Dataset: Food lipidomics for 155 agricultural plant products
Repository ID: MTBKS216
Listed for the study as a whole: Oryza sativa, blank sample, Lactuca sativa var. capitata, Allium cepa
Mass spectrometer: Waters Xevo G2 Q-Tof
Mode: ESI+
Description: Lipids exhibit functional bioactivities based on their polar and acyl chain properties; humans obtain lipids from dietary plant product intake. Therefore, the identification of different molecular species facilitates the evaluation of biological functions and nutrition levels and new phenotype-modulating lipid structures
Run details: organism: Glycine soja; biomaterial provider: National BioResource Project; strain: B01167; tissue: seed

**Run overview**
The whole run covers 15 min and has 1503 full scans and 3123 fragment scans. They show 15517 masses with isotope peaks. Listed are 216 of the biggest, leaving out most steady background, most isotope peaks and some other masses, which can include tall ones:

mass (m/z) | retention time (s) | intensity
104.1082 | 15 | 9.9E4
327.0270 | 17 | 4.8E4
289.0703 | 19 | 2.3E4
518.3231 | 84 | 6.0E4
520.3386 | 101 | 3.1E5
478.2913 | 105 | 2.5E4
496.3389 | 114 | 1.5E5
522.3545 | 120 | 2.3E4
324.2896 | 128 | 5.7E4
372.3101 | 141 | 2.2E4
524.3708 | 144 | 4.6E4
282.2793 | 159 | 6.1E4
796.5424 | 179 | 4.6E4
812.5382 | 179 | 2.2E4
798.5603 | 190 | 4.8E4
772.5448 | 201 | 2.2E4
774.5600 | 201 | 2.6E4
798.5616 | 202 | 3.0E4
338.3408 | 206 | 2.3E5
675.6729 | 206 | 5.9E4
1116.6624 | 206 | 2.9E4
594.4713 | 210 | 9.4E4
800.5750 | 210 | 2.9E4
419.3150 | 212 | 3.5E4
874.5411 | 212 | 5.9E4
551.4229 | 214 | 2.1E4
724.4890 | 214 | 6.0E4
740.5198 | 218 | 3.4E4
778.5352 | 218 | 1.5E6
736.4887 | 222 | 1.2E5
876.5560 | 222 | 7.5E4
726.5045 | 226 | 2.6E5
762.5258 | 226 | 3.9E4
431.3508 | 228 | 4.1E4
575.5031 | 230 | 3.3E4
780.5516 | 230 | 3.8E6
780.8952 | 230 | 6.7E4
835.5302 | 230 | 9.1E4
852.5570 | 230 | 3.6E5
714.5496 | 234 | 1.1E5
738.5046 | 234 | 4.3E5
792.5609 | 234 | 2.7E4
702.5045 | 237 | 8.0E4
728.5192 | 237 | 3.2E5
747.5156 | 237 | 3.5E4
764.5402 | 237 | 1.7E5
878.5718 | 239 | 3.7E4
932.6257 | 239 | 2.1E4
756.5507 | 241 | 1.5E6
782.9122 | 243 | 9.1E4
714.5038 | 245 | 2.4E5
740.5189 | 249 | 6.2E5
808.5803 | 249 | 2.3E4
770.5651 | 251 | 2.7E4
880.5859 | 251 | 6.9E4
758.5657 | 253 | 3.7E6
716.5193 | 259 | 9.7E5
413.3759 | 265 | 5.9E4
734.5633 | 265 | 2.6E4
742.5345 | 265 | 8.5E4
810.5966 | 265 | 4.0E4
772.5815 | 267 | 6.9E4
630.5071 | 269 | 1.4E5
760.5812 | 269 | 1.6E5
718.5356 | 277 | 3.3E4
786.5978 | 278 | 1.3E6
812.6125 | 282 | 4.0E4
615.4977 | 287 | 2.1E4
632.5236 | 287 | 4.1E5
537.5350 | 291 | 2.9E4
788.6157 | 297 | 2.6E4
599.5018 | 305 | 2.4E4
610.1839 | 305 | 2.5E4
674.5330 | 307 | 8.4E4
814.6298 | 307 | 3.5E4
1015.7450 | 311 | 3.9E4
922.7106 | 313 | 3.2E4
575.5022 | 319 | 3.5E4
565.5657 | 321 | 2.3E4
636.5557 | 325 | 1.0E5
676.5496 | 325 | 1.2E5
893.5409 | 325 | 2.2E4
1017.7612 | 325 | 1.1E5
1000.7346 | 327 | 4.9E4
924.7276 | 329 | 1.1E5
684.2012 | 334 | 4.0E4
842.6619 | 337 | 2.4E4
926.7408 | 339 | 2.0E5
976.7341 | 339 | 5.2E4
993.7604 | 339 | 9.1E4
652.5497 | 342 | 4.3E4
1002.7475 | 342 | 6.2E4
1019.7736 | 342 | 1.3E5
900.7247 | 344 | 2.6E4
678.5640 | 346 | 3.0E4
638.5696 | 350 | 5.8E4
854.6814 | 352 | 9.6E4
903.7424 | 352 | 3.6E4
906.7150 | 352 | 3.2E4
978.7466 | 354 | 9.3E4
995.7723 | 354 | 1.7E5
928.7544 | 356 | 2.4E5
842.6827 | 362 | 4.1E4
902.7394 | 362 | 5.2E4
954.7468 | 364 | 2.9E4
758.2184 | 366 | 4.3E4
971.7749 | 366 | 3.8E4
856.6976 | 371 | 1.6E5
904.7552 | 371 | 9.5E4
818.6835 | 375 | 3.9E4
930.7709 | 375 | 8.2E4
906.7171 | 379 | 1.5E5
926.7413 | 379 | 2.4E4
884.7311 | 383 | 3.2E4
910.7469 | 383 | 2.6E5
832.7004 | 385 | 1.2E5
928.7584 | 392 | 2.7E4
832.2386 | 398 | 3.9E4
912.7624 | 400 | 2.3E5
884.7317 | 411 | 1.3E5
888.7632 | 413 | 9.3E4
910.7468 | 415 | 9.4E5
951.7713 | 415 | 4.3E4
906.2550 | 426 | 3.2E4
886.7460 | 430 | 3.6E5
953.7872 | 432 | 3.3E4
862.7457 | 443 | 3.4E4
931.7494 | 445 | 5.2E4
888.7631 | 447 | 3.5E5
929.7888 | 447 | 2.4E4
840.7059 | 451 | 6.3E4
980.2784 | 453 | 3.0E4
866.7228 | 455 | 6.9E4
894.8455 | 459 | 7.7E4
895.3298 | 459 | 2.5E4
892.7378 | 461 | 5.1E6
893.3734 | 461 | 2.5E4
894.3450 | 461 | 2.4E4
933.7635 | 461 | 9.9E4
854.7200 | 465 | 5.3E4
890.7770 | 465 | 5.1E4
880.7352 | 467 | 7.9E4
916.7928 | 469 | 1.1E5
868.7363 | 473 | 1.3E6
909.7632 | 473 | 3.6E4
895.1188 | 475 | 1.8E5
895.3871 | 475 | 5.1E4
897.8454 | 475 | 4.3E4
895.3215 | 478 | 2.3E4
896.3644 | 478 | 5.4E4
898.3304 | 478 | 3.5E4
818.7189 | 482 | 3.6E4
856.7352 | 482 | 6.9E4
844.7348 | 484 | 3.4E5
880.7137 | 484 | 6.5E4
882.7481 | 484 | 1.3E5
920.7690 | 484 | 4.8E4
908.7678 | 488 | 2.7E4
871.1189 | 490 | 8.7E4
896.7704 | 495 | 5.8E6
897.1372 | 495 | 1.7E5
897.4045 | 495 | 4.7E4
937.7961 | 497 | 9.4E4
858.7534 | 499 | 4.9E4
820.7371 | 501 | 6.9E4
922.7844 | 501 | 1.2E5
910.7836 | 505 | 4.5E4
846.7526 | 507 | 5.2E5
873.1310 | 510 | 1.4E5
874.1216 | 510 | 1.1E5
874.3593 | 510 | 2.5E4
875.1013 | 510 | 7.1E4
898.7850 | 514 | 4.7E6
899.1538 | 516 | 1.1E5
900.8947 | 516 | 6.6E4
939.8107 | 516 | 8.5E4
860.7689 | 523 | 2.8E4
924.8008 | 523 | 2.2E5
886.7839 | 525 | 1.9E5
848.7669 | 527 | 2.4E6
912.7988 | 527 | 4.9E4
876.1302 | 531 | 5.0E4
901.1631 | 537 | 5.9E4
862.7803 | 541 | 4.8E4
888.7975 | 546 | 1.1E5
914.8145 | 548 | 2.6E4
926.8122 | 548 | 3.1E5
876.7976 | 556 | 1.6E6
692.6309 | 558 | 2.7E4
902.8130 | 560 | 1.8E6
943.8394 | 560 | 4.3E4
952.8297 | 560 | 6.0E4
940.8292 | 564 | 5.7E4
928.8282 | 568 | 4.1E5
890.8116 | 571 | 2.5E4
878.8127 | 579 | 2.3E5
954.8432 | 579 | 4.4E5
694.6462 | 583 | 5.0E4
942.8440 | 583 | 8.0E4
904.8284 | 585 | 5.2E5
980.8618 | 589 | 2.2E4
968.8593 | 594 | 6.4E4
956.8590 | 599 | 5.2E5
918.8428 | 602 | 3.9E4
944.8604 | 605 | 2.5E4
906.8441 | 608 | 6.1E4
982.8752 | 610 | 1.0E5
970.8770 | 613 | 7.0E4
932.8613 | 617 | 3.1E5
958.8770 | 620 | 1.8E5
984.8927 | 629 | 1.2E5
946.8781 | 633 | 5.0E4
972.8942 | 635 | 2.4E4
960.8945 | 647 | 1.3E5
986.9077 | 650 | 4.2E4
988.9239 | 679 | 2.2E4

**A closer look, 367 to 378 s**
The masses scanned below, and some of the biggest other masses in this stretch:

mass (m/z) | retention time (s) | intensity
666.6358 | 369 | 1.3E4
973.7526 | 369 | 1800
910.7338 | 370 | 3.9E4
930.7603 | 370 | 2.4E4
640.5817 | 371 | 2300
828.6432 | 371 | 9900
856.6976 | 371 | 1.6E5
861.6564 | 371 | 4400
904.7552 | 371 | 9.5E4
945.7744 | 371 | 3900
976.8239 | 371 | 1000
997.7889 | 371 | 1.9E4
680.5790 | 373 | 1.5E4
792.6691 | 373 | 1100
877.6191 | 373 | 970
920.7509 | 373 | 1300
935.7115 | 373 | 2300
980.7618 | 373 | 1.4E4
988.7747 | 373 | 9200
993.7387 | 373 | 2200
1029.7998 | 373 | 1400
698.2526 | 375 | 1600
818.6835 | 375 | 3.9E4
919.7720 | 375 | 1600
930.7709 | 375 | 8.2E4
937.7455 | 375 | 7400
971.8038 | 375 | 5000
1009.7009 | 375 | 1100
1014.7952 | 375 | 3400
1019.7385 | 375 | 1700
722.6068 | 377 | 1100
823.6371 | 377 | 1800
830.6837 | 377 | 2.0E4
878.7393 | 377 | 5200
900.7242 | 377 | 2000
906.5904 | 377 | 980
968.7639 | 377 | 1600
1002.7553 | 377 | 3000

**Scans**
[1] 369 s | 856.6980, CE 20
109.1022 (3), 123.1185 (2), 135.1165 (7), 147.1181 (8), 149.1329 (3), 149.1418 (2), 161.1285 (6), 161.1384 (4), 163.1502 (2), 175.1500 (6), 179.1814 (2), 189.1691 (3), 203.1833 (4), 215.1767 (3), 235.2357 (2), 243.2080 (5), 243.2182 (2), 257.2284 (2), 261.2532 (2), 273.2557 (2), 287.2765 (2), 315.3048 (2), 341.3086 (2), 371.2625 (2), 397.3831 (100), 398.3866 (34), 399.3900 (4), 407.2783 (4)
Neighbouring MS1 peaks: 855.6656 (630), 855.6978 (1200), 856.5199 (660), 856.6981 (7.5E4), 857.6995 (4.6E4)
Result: Tentatively CCCCCC=CCC=CCCCCCCCC(=O)OCC1OC(OC2CCC3(C)C(=CCC4C3CCC3(C)C(C(C)CCC(CC)C(C)C)CCC43)C2)C(O)C(O)C1O or a related isomer (C53H90O7, [M+NH4]+). Likely class: Steroids and steroid derivatives.
Annotated peaks: 135.1165 C10H15+; 147.1181 C11H15+; 175.1500 C13H19+; 397.3831 C29H49+

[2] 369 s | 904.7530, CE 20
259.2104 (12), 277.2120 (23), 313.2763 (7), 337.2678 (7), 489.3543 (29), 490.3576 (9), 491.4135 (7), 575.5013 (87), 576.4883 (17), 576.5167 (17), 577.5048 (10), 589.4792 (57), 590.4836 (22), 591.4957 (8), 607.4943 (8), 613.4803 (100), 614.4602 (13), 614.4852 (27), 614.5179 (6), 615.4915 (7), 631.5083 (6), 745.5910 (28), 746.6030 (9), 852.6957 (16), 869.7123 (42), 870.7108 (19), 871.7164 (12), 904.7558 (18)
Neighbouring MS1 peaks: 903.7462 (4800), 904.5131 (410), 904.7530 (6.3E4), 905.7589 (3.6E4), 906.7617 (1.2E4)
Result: The ion is C55H102NO8+.

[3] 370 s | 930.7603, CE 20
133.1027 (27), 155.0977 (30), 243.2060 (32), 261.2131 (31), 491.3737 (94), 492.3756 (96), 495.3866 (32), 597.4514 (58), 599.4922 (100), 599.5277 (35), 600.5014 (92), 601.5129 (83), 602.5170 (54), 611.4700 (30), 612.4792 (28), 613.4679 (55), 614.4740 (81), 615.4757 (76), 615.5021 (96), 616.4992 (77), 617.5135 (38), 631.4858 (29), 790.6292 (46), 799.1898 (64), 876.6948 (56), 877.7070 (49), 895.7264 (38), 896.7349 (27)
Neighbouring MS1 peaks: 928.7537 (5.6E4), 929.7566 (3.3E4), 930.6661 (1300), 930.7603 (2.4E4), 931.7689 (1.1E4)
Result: Best ion formula, uncertain: C57H102NO8+. The selected precursor is its M+2 isotope peak.

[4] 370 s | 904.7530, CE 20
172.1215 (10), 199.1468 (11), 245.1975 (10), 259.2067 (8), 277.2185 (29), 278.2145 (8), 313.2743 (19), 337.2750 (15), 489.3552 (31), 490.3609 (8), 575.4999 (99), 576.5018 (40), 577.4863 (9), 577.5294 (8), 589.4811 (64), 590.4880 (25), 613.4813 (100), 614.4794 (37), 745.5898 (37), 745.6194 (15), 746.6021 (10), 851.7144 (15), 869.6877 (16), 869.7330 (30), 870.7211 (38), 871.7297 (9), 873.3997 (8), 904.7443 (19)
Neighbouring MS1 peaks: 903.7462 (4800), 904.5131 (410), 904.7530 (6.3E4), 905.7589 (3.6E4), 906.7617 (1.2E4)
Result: The ion is C55H102NO8+. Likely class: Glycerolipids.
Annotated peaks: 259.2067 C18H27O+; 277.2185 C18H29O2+; 278.2145 C17H28NO2+; 313.2743 C19H37O3+; 337.2750 C21H37O3+; 489.3552 C37H45+; 577.4863 C36H65O5+; 589.4811 C37H65O5+; 746.6021 C45H80NO7+; 851.7144 C55H95O6+; 869.7330 C55H97O7+; 870.7211 C54H96NO7+

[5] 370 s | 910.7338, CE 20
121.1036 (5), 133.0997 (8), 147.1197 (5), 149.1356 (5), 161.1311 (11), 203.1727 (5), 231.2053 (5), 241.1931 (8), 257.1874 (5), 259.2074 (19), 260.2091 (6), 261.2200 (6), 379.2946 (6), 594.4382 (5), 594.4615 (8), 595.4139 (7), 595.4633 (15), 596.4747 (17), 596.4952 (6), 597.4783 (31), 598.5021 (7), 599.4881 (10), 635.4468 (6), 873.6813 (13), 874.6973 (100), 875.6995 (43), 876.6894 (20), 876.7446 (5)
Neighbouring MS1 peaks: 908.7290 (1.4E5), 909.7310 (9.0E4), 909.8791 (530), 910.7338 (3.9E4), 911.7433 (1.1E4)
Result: Best ion formula, uncertain: C57H98NO7+. The selected precursor is its M+2 isotope peak.

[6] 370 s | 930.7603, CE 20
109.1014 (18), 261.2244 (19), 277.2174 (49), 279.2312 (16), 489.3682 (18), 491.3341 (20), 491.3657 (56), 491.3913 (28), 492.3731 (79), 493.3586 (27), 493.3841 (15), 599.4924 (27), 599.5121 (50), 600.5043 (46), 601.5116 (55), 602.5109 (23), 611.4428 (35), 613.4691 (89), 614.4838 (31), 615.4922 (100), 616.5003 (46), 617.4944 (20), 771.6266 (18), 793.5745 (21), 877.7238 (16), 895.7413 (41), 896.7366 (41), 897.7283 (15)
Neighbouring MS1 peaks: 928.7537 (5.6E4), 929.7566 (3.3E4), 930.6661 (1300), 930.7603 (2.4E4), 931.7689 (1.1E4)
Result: Best ion formula, uncertain: C57H102NO8+. The selected precursor is its M+2 isotope peak.

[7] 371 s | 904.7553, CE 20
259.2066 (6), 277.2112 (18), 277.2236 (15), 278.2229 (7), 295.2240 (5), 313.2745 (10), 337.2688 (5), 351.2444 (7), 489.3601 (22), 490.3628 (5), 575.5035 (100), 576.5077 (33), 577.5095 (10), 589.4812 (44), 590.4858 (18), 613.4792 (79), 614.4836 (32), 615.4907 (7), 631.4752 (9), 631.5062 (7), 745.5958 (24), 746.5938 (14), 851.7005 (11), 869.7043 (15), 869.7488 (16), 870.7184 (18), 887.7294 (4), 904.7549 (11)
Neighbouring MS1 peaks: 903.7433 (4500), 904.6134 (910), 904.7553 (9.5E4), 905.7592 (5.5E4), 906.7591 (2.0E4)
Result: C55H98O8, seen as [M+NH4]+: TG 52:4;O2.
Annotated peaks: 259.2066 C18H27O+; 313.2745 C19H37O3+; 489.3601 C30H49O5+; 575.5035 C37H67O4+; 589.4812 C37H65O5+; 615.4907 C35H67O8+; 745.5958 C46H81O7+; 746.5938 C45H80NO7+; 870.7184 C54H96NO7+; 904.7549 precursor

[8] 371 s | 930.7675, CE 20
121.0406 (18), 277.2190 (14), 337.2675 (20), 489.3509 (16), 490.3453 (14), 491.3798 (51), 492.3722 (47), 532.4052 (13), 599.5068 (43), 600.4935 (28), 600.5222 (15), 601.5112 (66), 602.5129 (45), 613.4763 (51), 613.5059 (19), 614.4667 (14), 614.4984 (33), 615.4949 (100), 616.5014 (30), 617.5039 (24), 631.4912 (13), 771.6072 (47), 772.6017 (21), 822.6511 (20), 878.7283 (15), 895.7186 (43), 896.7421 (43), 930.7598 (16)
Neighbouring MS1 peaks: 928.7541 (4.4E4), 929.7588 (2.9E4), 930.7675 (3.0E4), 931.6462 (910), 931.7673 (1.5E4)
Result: The ion is C57H104NO8+. Likely class: Glycerolipids. A better scan would help confirm this.
Annotated peaks: 277.2190 C18H29O2+; 489.3509 C37H45+; 492.3722 C29H50NO5+; 532.4052 C32H54NO5+; 599.5068 C39H67O4+; 600.5222 C35H70NO6+; 601.5112 C35H69O7+; 602.5129 C38H68NO4+; 613.5059 C36H69O7+; 614.4667 C34H64NO8+; 614.4984 C35H68NO7+; 616.5014 C38H66NO5+; 617.5039 C35H69O8+; 631.4912 C39H67O6+; 878.7283 C56H96NO6+; 896.7421 C56H98NO7+

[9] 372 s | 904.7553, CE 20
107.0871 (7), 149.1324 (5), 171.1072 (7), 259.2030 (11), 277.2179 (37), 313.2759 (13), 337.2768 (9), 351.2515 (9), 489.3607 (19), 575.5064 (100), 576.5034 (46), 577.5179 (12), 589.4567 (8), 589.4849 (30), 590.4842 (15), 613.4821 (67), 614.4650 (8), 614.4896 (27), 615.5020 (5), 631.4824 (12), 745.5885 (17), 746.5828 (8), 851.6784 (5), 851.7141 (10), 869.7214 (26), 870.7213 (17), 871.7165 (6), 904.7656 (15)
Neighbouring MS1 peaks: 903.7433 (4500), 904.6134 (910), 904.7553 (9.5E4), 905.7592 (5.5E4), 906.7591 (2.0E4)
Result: The ion is C55H102NO8+. A better scan would help confirm this.
Annotated peaks: 107.0871 C8H11+; 149.1324 C11H17+; 277.2179 C18H29O2+; 313.2759 C19H37O3+; 337.2768 C21H37O3+; 489.3607 C30H49O5+; 575.5064 C37H67O4+; 576.5034 C36H66NO4+; 577.5179 C37H69O4+; 589.4849 C37H65O5+; 590.4842 C36H64NO5+; 614.4650 C34H64NO8+; 615.5020 C39H67O5+; 851.7141 C55H95O6+; 869.7214 C55H97O7+; 870.7213 C54H96NO7+; 904.7656 precursor

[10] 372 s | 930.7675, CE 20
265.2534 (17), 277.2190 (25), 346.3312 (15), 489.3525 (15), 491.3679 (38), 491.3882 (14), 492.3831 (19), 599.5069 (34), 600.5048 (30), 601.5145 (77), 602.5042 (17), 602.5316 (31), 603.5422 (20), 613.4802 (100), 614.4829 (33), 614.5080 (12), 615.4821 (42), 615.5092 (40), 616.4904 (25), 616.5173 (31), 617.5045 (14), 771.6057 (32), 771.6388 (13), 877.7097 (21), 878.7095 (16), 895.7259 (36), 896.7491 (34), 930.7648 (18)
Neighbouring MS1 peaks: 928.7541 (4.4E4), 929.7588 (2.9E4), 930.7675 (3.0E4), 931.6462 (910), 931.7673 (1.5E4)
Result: The ion is C57H104NO8+. A better scan would help confirm this.
Annotated peaks: 265.2534 C18H33O+; 277.2190 C18H29O2+; 346.3312 C20H44NO3+; 489.3525 C37H45+; 491.3679 C37H47+; 491.3882 C34H51O2+; 599.5069 C39H67O4+; 600.5048 C38H66NO4+; 602.5042 C34H68NO7+; 603.5422 C39H71O4+; 613.4802 C39H65O5+; 615.4821 C35H67O8+; 616.5173 C35H70NO7+; 617.5045 C35H69O8+

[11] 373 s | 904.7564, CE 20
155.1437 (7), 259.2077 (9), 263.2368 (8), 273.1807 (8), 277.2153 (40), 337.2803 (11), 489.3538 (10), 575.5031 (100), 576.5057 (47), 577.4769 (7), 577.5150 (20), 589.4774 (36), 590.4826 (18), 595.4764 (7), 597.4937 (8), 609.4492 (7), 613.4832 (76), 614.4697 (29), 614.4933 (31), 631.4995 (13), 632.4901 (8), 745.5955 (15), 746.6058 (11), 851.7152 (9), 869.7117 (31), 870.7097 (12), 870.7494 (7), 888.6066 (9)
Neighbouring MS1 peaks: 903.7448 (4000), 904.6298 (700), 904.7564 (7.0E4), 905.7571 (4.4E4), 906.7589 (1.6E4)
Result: Best ion formula, uncertain: C55H102NO8+. A better scan would help confirm this.
Annotated peaks: 155.1437 C10H19O+; 259.2077 C18H27O+; 263.2368 C18H31O+; 277.2153 C18H29O2+; 489.3538 C37H45+; 575.5031 C37H67O4+; 614.4697 C34H64NO8+; 631.4995 C39H67O6+; 632.4901 C38H66NO6+; 745.5955 C46H81O7+; 851.7152 C55H95O6+

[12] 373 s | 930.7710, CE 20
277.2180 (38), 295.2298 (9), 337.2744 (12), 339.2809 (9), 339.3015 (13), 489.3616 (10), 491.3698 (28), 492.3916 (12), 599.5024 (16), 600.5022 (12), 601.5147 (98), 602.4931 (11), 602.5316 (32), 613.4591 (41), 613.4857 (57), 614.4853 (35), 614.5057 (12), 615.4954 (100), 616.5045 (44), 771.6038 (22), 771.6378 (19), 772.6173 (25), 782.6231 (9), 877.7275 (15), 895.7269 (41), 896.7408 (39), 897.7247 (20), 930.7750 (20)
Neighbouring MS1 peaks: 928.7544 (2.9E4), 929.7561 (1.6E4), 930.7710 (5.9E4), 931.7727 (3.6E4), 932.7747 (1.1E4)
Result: The ion is C57H104NO8+. Likely class: Glycerolipids.
Annotated peaks: 277.2180 C18H29O2+; 295.2298 C18H31O3+; 337.2744 C21H37O3+; 489.3616 C30H49O5+; 491.3698 C37H47+; 492.3916 C26H54NO7+; 599.5024 C39H67O4+; 600.5022 C38H66NO4+; 613.4857 C39H65O5+; 614.4853 C38H64NO5+; 614.5057 C35H68NO7+; 772.6173 C47H82NO7+; 877.7275 C57H97O6+; 896.7408 C56H98NO7+; 930.7750 precursor

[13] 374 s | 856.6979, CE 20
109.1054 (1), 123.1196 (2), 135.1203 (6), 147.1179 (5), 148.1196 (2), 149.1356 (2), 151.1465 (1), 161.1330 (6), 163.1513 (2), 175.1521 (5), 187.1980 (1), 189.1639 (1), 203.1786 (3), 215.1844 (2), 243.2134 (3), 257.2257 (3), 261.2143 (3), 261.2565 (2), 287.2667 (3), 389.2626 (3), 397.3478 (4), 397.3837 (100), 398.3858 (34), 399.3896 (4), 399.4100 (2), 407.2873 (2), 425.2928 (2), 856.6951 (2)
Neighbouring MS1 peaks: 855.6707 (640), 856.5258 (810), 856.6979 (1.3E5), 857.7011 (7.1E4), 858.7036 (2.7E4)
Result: Tentatively CCCCCC=CCC=CCCCCCCCC(=O)OCC1OC(OC2CCC3(C)C(=CCC4C3CCC3(C)C(C(C)CCC(CC)C(C)C)CCC43)C2)C(O)C(O)C1O or a related isomer (C53H90O7, [M+NH4]+).
Annotated peaks: 147.1179 C11H15+; 161.1330 C12H17+; 397.3837 C29H49+

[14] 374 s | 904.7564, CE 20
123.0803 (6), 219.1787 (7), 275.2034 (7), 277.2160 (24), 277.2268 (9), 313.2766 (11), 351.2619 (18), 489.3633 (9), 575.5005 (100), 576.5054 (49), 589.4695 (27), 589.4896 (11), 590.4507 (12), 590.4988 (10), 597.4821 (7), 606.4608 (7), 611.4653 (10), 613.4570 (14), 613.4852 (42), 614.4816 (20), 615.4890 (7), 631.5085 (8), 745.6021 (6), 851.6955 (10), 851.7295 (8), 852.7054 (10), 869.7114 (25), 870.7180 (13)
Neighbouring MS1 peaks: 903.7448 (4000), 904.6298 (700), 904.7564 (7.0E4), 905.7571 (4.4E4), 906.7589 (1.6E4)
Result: Best ion formula, uncertain: C55H102NO8+. Likely class: Glycerolipids.
Annotated peaks: 123.0803 C8H11O+; 275.2034 C18H27O2+; 277.2160 C18H29O2+; 313.2766 C19H37O3+; 589.4695 C33H65O8+; 589.4896 C37H65O5+; 590.4988 C33H68NO7+; 745.6021 C46H81O7+; 852.7054 C54H94NO6+; 870.7180 C54H96NO7+

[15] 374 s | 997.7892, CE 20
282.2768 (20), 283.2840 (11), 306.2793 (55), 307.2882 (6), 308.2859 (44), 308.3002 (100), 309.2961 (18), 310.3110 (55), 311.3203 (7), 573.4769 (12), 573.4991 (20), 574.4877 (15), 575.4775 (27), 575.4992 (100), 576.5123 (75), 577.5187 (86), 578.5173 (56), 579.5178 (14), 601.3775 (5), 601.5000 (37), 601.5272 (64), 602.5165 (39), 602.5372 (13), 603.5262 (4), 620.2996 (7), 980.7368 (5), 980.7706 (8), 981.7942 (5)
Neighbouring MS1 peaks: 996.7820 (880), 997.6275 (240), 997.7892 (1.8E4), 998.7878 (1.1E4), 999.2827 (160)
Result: Best ion formula, uncertain: C57H110N2O9P+.
Annotated peaks: 306.2793 C20H36NO+; 310.3110 C20H40NO+; 574.4877 C36H64NO4+; 576.5123 C33H71NO4P+; 578.5173 C36H68NO4+; 602.5165 C38H68NO4+; 602.5372 C35H72NO6+; 980.7706 C57H107NO9P+

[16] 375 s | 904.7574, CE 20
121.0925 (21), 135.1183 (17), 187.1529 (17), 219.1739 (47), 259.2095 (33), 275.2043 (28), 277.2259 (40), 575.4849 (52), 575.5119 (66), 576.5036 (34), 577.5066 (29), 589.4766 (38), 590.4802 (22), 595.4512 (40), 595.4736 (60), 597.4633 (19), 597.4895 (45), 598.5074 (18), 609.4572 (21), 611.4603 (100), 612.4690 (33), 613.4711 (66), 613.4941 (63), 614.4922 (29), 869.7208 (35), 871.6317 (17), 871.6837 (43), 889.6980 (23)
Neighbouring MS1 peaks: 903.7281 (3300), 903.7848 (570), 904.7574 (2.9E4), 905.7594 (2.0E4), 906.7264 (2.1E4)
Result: The ion is C55H102NO8+. A better scan would help confirm this.

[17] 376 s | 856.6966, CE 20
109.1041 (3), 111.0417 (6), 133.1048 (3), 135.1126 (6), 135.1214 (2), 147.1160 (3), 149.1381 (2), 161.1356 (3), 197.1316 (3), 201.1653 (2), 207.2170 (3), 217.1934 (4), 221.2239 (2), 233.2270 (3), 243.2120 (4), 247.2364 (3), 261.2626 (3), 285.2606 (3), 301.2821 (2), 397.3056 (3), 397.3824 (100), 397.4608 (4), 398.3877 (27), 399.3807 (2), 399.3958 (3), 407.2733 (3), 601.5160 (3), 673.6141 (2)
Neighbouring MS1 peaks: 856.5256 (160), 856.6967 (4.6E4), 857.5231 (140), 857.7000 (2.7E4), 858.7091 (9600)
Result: Tentatively CCCCCC=CCC=CCCCCCCCC(=O)OCC1OC(OC2CCC3(C)C(=CCC4C3CCC3(C)C(C(C)CCC(CC)C(C)C)CCC43)C2)C(O)C(O)C1O or a related isomer (C53H90O7, [M+NH4]+). Likely class: Steroids and steroid derivatives. A better scan would help confirm this.
Annotated peaks: 397.3824 C29H49+

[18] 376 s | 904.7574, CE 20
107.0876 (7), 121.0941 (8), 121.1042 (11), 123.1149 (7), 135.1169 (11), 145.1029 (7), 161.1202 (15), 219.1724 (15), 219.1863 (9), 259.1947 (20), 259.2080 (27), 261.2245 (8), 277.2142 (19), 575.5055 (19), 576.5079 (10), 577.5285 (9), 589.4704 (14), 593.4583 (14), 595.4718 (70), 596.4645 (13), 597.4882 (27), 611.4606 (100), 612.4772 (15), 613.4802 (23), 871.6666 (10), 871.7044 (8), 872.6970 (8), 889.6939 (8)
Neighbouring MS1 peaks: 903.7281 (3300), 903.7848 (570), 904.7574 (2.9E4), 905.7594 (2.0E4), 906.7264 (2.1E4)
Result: The ion is C55H102NO8+. A better scan would help confirm this. Much of the strong signal is not assigned to this ion.

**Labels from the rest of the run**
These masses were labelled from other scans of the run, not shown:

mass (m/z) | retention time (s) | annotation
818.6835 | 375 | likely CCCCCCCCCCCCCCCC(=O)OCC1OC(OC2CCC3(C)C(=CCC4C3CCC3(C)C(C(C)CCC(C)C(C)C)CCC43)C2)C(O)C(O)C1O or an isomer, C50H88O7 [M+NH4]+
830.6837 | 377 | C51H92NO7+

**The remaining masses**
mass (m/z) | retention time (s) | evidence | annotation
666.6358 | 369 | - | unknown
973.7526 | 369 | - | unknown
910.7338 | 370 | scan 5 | perhaps an isotope peak of C57H98NO7+
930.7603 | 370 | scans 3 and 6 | perhaps an isotope peak of C57H102NO8+
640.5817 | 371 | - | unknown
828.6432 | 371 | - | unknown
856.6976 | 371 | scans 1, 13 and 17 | tentatively CCCCCC=CCC=CCCCCCCCC(=O)OCC1OC(OC2CCC3(C)C(=CCC4C3CCC3(C)C(C(C)CCC(CC)C(C)C)CCC43)C2)C(O)C(O)C1O or an isomer, C53H90O7 [M+NH4]+
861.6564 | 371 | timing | probably [M+Na]+ of the molecule that gives 856.6976 (C53H90O7)
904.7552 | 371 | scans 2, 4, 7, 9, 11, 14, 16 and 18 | putatively TG 52:4;O2, C55H98O8 [M+NH4]+
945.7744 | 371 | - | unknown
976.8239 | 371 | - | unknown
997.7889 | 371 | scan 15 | tentatively C57H110N2O9P+
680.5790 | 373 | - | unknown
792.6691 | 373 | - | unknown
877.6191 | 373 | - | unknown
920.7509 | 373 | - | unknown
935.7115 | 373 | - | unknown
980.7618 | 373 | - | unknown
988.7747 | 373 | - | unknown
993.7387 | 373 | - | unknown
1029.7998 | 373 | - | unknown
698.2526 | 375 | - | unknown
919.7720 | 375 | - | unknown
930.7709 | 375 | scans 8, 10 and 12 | probably C57H104NO8+
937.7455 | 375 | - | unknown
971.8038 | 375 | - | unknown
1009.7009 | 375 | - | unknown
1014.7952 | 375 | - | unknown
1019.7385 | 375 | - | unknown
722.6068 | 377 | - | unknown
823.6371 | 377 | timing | probably [M+Na]+ of the molecule that gives 818.6835 (C50H88O7)
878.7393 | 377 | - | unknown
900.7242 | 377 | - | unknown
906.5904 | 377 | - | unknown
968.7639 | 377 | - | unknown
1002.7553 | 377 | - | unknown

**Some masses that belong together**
- At 371 s, 2 masses probably come from one molecule, tentatively CCCCCC=CCC=CCCCCCCCC(=O)OCC1OC(OC2CCC3(C)C(=CCC4C3CCC3(C)C(C(C)CCC(CC)C(C)C)CCC43)C2)C(O)C(O)C1O or an isomer (C53H90O7): 856.6976 [M+NH4]+ and 861.6564 [M+Na]+.
- At 375 s, 2 masses probably come from one molecule, likely CCCCCCCCCCCCCCCC(=O)OCC1OC(OC2CCC3(C)C(=CCC4C3CCC3(C)C(C(C)CCC(C)C(C)C)CCC43)C2)C(O)C(O)C1O or an isomer (C50H88O7): 818.6835 [M+NH4]+ and 823.6371 [M+Na]+.